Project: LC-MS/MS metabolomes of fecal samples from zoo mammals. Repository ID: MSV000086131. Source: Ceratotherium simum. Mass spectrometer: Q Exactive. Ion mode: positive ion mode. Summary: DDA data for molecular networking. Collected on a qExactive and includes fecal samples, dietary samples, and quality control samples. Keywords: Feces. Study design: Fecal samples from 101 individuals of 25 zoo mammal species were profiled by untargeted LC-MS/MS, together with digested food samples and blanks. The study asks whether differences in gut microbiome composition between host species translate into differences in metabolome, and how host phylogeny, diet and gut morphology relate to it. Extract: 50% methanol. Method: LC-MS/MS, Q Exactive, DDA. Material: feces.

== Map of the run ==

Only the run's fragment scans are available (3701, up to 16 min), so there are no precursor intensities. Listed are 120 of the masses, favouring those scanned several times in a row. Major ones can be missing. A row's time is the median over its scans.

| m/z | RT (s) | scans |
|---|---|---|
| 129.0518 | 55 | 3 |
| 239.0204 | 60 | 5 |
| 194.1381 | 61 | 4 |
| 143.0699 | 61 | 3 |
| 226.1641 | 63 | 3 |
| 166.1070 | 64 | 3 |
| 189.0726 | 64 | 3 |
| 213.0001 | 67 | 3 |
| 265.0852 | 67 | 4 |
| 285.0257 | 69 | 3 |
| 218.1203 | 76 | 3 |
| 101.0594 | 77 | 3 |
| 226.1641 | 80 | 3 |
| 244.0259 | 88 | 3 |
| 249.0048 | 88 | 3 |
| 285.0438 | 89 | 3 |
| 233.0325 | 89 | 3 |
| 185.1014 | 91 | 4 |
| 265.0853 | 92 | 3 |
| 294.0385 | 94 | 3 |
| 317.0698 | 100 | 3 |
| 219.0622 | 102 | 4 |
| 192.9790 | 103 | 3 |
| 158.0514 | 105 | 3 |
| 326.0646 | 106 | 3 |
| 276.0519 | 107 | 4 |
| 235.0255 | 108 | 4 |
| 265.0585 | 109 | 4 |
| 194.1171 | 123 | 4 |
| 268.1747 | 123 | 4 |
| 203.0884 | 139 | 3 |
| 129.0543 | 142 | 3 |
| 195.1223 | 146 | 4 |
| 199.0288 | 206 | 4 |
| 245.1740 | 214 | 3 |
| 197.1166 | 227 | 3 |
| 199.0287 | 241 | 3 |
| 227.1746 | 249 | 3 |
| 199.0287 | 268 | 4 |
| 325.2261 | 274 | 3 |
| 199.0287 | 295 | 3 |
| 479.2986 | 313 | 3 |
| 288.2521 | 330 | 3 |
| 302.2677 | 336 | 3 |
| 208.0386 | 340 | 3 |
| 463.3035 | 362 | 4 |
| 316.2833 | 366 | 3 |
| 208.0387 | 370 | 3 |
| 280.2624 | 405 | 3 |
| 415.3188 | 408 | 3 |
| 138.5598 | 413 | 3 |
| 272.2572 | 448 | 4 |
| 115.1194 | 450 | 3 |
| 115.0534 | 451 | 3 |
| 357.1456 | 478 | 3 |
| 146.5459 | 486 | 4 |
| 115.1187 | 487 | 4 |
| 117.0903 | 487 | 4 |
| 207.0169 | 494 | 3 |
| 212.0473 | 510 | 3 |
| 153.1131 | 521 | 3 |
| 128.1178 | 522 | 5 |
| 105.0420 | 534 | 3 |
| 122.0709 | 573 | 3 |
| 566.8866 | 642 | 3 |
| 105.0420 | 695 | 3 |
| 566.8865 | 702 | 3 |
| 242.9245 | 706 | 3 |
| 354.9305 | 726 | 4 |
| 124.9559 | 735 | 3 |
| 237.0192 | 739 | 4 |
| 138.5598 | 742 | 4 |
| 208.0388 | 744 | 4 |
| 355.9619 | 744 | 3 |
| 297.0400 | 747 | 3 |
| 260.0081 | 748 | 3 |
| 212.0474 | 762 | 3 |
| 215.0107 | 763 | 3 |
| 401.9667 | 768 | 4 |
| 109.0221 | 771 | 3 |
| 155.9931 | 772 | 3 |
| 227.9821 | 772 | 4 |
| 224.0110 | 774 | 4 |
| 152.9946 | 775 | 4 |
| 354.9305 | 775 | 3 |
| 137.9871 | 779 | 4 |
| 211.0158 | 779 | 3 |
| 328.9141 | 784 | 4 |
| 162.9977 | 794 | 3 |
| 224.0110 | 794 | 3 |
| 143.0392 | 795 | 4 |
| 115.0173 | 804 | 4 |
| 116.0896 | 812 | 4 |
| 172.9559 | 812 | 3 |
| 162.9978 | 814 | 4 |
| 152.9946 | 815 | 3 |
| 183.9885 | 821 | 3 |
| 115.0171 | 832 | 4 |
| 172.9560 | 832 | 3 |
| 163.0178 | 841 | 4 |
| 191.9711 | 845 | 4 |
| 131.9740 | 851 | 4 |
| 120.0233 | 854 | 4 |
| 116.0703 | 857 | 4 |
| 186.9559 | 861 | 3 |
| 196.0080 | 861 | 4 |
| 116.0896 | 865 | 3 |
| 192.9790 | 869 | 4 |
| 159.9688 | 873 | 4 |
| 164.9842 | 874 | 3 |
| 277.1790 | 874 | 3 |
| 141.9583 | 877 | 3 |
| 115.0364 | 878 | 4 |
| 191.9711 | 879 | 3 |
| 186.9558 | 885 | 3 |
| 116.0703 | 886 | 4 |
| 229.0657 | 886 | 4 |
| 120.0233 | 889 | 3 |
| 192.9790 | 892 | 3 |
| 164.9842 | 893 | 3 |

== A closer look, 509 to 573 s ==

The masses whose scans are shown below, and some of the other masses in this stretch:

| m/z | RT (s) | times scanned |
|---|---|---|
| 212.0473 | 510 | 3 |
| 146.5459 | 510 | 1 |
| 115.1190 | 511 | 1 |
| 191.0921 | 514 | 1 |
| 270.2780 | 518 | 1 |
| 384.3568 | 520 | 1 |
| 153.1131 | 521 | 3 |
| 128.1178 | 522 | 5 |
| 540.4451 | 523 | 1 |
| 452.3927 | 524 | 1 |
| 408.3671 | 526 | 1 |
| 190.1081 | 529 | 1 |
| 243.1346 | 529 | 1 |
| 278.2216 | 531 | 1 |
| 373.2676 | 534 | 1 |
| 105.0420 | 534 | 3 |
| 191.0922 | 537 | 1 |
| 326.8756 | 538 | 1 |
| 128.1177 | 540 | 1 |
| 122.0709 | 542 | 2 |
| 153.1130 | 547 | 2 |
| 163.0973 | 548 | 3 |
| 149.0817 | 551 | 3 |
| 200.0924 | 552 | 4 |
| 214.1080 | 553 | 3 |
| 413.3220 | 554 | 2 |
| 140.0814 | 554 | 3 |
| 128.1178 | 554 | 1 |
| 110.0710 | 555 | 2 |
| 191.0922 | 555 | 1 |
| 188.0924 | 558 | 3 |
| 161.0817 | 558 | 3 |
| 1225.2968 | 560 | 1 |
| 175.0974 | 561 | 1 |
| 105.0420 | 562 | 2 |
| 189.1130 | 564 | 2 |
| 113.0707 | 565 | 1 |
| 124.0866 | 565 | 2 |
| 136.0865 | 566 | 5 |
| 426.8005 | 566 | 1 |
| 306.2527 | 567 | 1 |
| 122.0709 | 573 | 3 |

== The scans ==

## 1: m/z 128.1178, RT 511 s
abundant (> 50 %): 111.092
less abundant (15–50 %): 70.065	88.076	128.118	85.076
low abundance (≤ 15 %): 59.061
The ion is C6H14N3+.
Structure candidates for C6H13N3 [M+H]+, most likely first:
- 2-(2-methyl-4,5-dihydroimidazol-1-yl)ethanamine, CC1=NCCN1CCN (23%)
- (2-methyl-1,4,5,6-tetrahydropyrimidin-6-yl)methanamine, CC1=NCCC(CN)N1 (12%)
- other (65%)
Peak assignments:
- 128.118: C6H14N3+ (precursor)
- 111.092: C6H11N2+ loss of NH3
- 85.076: C4H9N2+ loss of C2H5N
- 70.065: C4H8N+ loss of C2H6N2
- 59.061: C2H7N2+ loss of C4H7N

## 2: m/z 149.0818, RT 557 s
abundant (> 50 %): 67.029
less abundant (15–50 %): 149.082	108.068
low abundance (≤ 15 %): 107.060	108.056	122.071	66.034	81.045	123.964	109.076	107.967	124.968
The ion is C7H9N4+.
Peak assignments:
- 149.082: C7H9N4+ (precursor)
- 122.071: C6H8N3+ loss of HCN
- 109.076: C6H9N2+ loss of CN2
- 108.068: C6H8N2+•
- 108.056: C5H6N3+ loss of C2H3N
- 107.060: C6H7N2+ loss of CH2N2
- 81.045: C4H5N2+ loss of C3H4N2
- 67.029: C3H3N2+ loss of C4H6N2
- 66.034: C4H4N+ loss of C3H5N3

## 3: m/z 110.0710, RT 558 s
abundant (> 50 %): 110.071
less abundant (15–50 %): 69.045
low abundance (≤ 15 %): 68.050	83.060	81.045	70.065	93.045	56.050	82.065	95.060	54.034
The ion is C5H8N3+.
Peak assignments:
- 110.071: C5H8N3+ (precursor)
- 93.045: C5H5N2+ loss of NH3
- 83.060: C4H7N2+ loss of HCN
- 81.045: C4H5N2+ loss of CH3N
- 70.065: C4H8N+ loss of CN2
- 69.045: C3H5N2+ loss of C2H3N
- 68.050: C4H6N+ loss of CH2N2
- 56.050: C3H6N+ loss of C2H2N2
- 54.034: C3H4N+ loss of C2H4N2

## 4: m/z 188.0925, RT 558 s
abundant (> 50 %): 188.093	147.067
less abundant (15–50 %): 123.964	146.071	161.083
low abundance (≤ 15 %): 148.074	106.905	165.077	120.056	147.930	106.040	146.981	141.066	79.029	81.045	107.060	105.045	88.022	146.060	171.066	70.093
The ion is C9H10N5+.
Peak assignments:
- 188.093: C9H10N5+ (precursor)
- 171.066: C9H7N4+ loss of NH3
- 161.083: C8H9N4+ loss of HCN
- 148.074: C7H8N4+•
- 147.067: C7H7N4+ loss of C2H3N
- 146.071: C8H8N3+ loss of CH2N2
- 120.056: C6H6N3+ loss of C3H4N2
- 107.060: C6H7N2+ loss of C3H3N3
- 106.040: C5H4N3+ loss of C4H6N2
- 105.045: C6H5N2+ loss of C3H5N3
- 81.045: C4H5N2+
- 79.029: C4H3N2+

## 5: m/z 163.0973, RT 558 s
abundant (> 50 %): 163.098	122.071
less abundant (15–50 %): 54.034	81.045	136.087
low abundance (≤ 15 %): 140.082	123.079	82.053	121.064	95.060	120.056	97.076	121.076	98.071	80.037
The ion is C8H11N4+.
Peak assignments:
- 163.098: C8H11N4+ (precursor)
- 136.087: C7H10N3+ loss of HCN
- 123.079: C6H9N3+•
- 122.071: C6H8N3+ loss of C2H3N
- 121.076: C7H9N2+ loss of CH2N2
- 121.064: C6H7N3+•
- 120.056: C6H6N3+ loss of C2H5N
- 98.071: C4H8N3+ loss of C4H3N
- 97.076: C5H9N2+ loss of C3H2N2
- 95.060: C5H7N2+ loss of C3H4N2
- 81.045: C4H5N2+ loss of C4H6N2
- 54.034: C3H4N+

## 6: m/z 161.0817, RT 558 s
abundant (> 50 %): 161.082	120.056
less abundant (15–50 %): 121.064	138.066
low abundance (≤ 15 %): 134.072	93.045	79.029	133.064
The ion is C8H9N4+.
Peak assignments:
- 161.082: C8H9N4+ (precursor)
- 134.072: C7H8N3+ loss of HCN
- 121.064: C6H7N3+•
- 120.056: C6H6N3+ loss of C2H3N
- 93.045: C5H5N2+ loss of C3H4N2
- 79.029: C4H3N2+ loss of C4H6N2

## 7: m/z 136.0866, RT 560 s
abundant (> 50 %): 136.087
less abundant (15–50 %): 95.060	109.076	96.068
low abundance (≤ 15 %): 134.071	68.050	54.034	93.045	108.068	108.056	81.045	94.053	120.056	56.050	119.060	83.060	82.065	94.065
The ion is C7H10N3+.
Peak assignments:
- 136.087: C7H10N3+ (precursor)
- 120.056: C6H6N3+ loss of CH4
- 119.060: C7H7N2+ loss of NH3
- 109.076: C6H9N2+ loss of HCN
- 108.068: C6H8N2+•
- 108.056: C5H6N3+ loss of C2H4
- 95.060: C5H7N2+ loss of C2H3N
- 94.065: C6H8N+ loss of CH2N2
- 93.045: C5H5N2+ loss of C2H5N
- 83.060: C4H7N2+ loss of C3H3N
- 82.065: C5H8N+ loss of C2H2N2
- 81.045: C4H5N2+ loss of C3H5N
- 68.050: C4H6N+ loss of C3H4N2
- 56.050: C3H6N+ loss of C4H4N2
- 54.034: C3H4N+ loss of C4H6N2

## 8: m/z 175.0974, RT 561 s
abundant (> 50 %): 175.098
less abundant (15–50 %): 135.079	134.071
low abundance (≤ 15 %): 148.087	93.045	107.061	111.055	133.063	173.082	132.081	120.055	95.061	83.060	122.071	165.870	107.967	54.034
The ion is C9H11N4+.
Peak assignments:
- 175.098: C9H11N4+ (precursor)
- 148.087: C8H10N3+ loss of HCN
- 135.079: C7H9N3+•
- 134.071: C7H8N3+ loss of C2H3N
- 120.055: C6H6N3+ loss of C3H5N
- 107.061: C6H7N2+ loss of C3H4N2
- 95.061: C5H7N2+ loss of C4H4N2
- 93.045: C5H5N2+ loss of C4H6N2
- 83.060: C4H7N2+ loss of C5H4N2

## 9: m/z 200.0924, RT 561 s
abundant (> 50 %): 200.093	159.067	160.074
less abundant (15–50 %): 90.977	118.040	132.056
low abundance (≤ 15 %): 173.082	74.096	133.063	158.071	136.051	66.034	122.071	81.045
The ion is C10H10N5+.
Peak assignments:
- 200.093: C10H10N5+ (precursor)
- 173.082: C9H9N4+ loss of HCN
- 160.074: C8H8N4+•
- 159.067: C8H7N4+ loss of C2H3N
- 158.071: C9H8N3+ loss of CH2N2
- 133.063: C7H7N3+•
- 132.056: C7H6N3+ loss of C3H4N2
- 122.071: C6H8N3+ loss of C4H2N2
- 118.040: C6H4N3+ loss of C4H6N2
- 66.034: C4H4N+

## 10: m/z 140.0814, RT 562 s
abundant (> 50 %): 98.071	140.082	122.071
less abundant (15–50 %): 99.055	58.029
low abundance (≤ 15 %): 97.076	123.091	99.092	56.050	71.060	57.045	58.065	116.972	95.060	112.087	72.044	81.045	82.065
The ion is C6H10N3O+.
Peak assignments:
- 140.082: C6H10N3O+ (precursor)
- 122.071: C6H8N3+ loss of H2O
- 112.087: C5H10N3+ loss of CO
- 99.055: C4H7N2O+ loss of C2H3N
- 98.071: C4H8N3+ loss of C2H2O
- 97.076: C5H9N2+ loss of HNCO
- 95.060: C5H7N2+ loss of CH3NO
- 81.045: C4H5N2+ loss of C2H5NO
- 72.044: C3H6NO+ loss of C3H4N2
- 71.060: C3H7N2+ loss of C3H3NO
- 58.065: C3H8N+ loss of C3H2N2O
- 58.029: C2H4NO+ loss of C4H6N2
- 57.045: C2H5N2+ loss of C4H5NO
- 56.050: C3H6N+ loss of C3H4N2O

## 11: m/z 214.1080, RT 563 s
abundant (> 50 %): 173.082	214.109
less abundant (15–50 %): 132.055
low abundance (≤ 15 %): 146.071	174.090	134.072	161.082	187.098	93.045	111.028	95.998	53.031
The ion is C11H12N5+.
Peak assignments:
- 214.109: C11H12N5+ (precursor)
- 187.098: C10H11N4+ loss of HCN
- 174.090: C9H10N4+•
- 173.082: C9H9N4+ loss of C2H3N
- 161.082: C8H9N4+ loss of C3H3N
- 146.071: C8H8N3+ loss of C3H4N2
- 134.072: C7H8N3+ loss of C4H4N2
- 132.055: C7H6N3+ loss of C4H6N2
- 93.045: C5H5N2+

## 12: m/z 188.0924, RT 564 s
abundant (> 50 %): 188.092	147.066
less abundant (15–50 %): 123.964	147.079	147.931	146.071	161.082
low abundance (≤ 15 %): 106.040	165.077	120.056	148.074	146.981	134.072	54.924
The ion is C9H10N5+.
Peak assignments:
- 188.092: C9H10N5+ (precursor)
- 161.082: C8H9N4+ loss of HCN
- 148.074: C7H8N4+•
- 147.079: C8H9N3+•
- 147.066: C7H7N4+ loss of C2H3N
- 146.071: C8H8N3+ loss of CH2N2
- 134.072: C7H8N3+ loss of C2H2N2
- 120.056: C6H6N3+ loss of C3H4N2
- 106.040: C5H4N3+ loss of C4H6N2

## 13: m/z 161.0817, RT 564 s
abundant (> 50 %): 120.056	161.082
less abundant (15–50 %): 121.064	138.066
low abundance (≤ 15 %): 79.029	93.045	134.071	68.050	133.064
The ion is C8H9N4+.
Peak assignments:
- 161.082: C8H9N4+ (precursor)
- 134.071: C7H8N3+ loss of HCN
- 121.064: C6H7N3+•
- 120.056: C6H6N3+ loss of C2H3N
- 93.045: C5H5N2+ loss of C3H4N2
- 79.029: C4H3N2+ loss of C4H6N2
- 68.050: C4H6N+ loss of C4H3N3

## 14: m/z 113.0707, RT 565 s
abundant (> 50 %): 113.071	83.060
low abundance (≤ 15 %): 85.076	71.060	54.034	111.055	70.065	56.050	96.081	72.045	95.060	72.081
The ion is C5H9N2O+.
Peak assignments:
- 113.071: C5H9N2O+ (precursor)
- 95.060: C5H7N2+ loss of H2O
- 85.076: C4H9N2+ loss of CO
- 83.060: C4H7N2+ loss of CH2O
- 72.045: C3H6NO+ loss of C2H3N
- 71.060: C3H7N2+ loss of C2H2O
- 70.065: C4H8N+ loss of HNCO
- 56.050: C3H6N+ loss of C2H3NO
- 54.034: C3H4N+ loss of C2H5NO

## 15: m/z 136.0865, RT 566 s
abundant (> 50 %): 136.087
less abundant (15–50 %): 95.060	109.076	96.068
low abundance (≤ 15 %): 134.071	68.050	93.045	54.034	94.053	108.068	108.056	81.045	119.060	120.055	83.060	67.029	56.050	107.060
The ion is C7H10N3+.
Peak assignments:
- 136.087: C7H10N3+ (precursor)
- 120.055: C6H6N3+ loss of CH4
- 119.060: C7H7N2+ loss of NH3
- 109.076: C6H9N2+ loss of HCN
- 108.068: C6H8N2+•
- 108.056: C5H6N3+ loss of C2H4
- 95.060: C5H7N2+ loss of C2H3N
- 94.053: C5H6N2+•
- 93.045: C5H5N2+ loss of C2H5N
- 83.060: C4H7N2+ loss of C3H3N
- 81.045: C4H5N2+ loss of C3H5N
- 68.050: C4H6N+ loss of C3H4N2
- 67.029: C3H3N2+ loss of C4H7N
- 56.050: C3H6N+ loss of C4H4N2
- 54.034: C3H4N+ loss of C4H6N2

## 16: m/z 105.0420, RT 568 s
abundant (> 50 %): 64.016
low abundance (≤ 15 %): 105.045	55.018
The ion is C4H6N2Na+.
Peak assignments:
- 64.016: C2H3NNa+ loss of C2H3N

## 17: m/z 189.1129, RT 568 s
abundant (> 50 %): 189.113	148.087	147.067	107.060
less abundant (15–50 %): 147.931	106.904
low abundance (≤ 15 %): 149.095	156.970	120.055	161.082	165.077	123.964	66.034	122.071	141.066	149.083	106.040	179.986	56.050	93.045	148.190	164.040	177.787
The ion is C10H13N4+.
Peak assignments:
- 189.113: C10H13N4+ (precursor)
- 161.082: C8H9N4+ loss of C2H4
- 149.095: C8H11N3+•
- 149.083: C7H9N4+ loss of C3H4
- 148.087: C8H10N3+ loss of C2H3N
- 147.067: C7H7N4+ loss of C3H6
- 122.071: C6H8N3+ loss of C4H5N
- 120.055: C6H6N3+ loss of C4H7N
- 107.060: C6H7N2+ loss of C4H6N2
- 66.034: C4H4N+

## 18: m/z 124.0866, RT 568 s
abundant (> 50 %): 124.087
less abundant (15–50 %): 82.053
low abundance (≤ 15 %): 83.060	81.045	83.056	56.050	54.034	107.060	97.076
The ion is C6H10N3+.
Peak assignments:
- 124.087: C6H10N3+ (precursor)
- 107.060: C6H7N2+ loss of NH3
- 83.060: C4H7N2+ loss of C2H3N
- 81.045: C4H5N2+ loss of C2H5N
- 56.050: C3H6N+ loss of C3H4N2
- 54.034: C3H4N+ loss of C3H6N2

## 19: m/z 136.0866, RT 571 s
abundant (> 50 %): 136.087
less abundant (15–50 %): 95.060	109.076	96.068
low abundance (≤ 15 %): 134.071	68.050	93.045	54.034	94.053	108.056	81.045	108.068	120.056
The ion is C7H10N3+.
Peak assignments:
- 136.087: C7H10N3+ (precursor)
- 120.056: C6H6N3+ loss of CH4
- 109.076: C6H9N2+ loss of HCN
- 108.056: C5H6N3+ loss of C2H4
- 95.060: C5H7N2+ loss of C2H3N
- 94.053: C5H6N2+•
- 93.045: C5H5N2+ loss of C2H5N
- 81.045: C4H5N2+ loss of C3H5N
- 68.050: C4H6N+ loss of C3H4N2
- 54.034: C3H4N+ loss of C4H6N2

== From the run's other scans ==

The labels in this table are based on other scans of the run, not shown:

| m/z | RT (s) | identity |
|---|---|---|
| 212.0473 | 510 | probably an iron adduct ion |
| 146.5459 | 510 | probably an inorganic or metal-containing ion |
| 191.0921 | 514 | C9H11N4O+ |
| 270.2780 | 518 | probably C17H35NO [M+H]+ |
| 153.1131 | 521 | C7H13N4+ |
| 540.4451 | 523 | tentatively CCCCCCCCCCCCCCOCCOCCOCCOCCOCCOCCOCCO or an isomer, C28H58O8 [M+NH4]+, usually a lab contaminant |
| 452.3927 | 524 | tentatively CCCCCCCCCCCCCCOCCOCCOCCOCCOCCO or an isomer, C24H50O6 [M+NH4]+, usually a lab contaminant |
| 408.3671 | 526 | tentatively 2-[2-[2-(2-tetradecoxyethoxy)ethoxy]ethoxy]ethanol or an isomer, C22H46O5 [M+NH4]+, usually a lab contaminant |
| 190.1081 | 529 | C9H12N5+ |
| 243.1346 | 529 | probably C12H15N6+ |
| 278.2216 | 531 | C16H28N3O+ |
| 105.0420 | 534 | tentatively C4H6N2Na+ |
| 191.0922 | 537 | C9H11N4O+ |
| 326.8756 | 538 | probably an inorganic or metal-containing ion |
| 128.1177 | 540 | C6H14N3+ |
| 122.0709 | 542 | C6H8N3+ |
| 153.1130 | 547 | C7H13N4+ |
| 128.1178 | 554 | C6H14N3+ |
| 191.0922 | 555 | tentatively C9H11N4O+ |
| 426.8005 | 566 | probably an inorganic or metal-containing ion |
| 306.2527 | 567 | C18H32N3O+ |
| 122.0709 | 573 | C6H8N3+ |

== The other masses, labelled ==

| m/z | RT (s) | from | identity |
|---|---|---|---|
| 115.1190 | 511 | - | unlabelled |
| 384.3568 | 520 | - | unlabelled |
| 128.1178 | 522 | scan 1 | C6H14N3+ |
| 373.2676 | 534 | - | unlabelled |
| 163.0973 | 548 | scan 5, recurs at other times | C8H11N4+ (perhaps background, or a peak's tail) |
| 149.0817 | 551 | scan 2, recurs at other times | C7H9N4+ (perhaps background, or a peak's tail) |
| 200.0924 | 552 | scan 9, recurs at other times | C10H10N5+ (perhaps background, or a peak's tail) |
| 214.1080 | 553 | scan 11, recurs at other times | C11H12N5+ (perhaps background, or a peak's tail) |
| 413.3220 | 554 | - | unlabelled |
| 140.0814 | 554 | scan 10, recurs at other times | C6H10N3O+ (perhaps background, or a peak's tail) |
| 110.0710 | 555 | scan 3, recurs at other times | C5H8N3+ (perhaps background, or a peak's tail) |
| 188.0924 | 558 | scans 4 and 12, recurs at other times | C9H10N5+ (perhaps background, or a peak's tail) |
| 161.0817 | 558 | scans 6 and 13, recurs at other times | C8H9N4+ (perhaps background, or a peak's tail) |
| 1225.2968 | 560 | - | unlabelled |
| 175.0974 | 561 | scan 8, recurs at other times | C9H11N4+ (perhaps background, or a peak's tail) |
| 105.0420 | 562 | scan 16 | C4H6N2Na+ |
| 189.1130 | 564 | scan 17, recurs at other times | C10H13N4+ (perhaps background, or a peak's tail) |
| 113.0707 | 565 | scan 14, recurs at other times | C5H9N2O+ (perhaps background, or a peak's tail) |
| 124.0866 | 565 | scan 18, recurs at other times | C6H10N3+ (perhaps background, or a peak's tail) |
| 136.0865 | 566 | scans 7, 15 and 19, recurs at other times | C7H10N3+ (perhaps background, or a peak's tail) |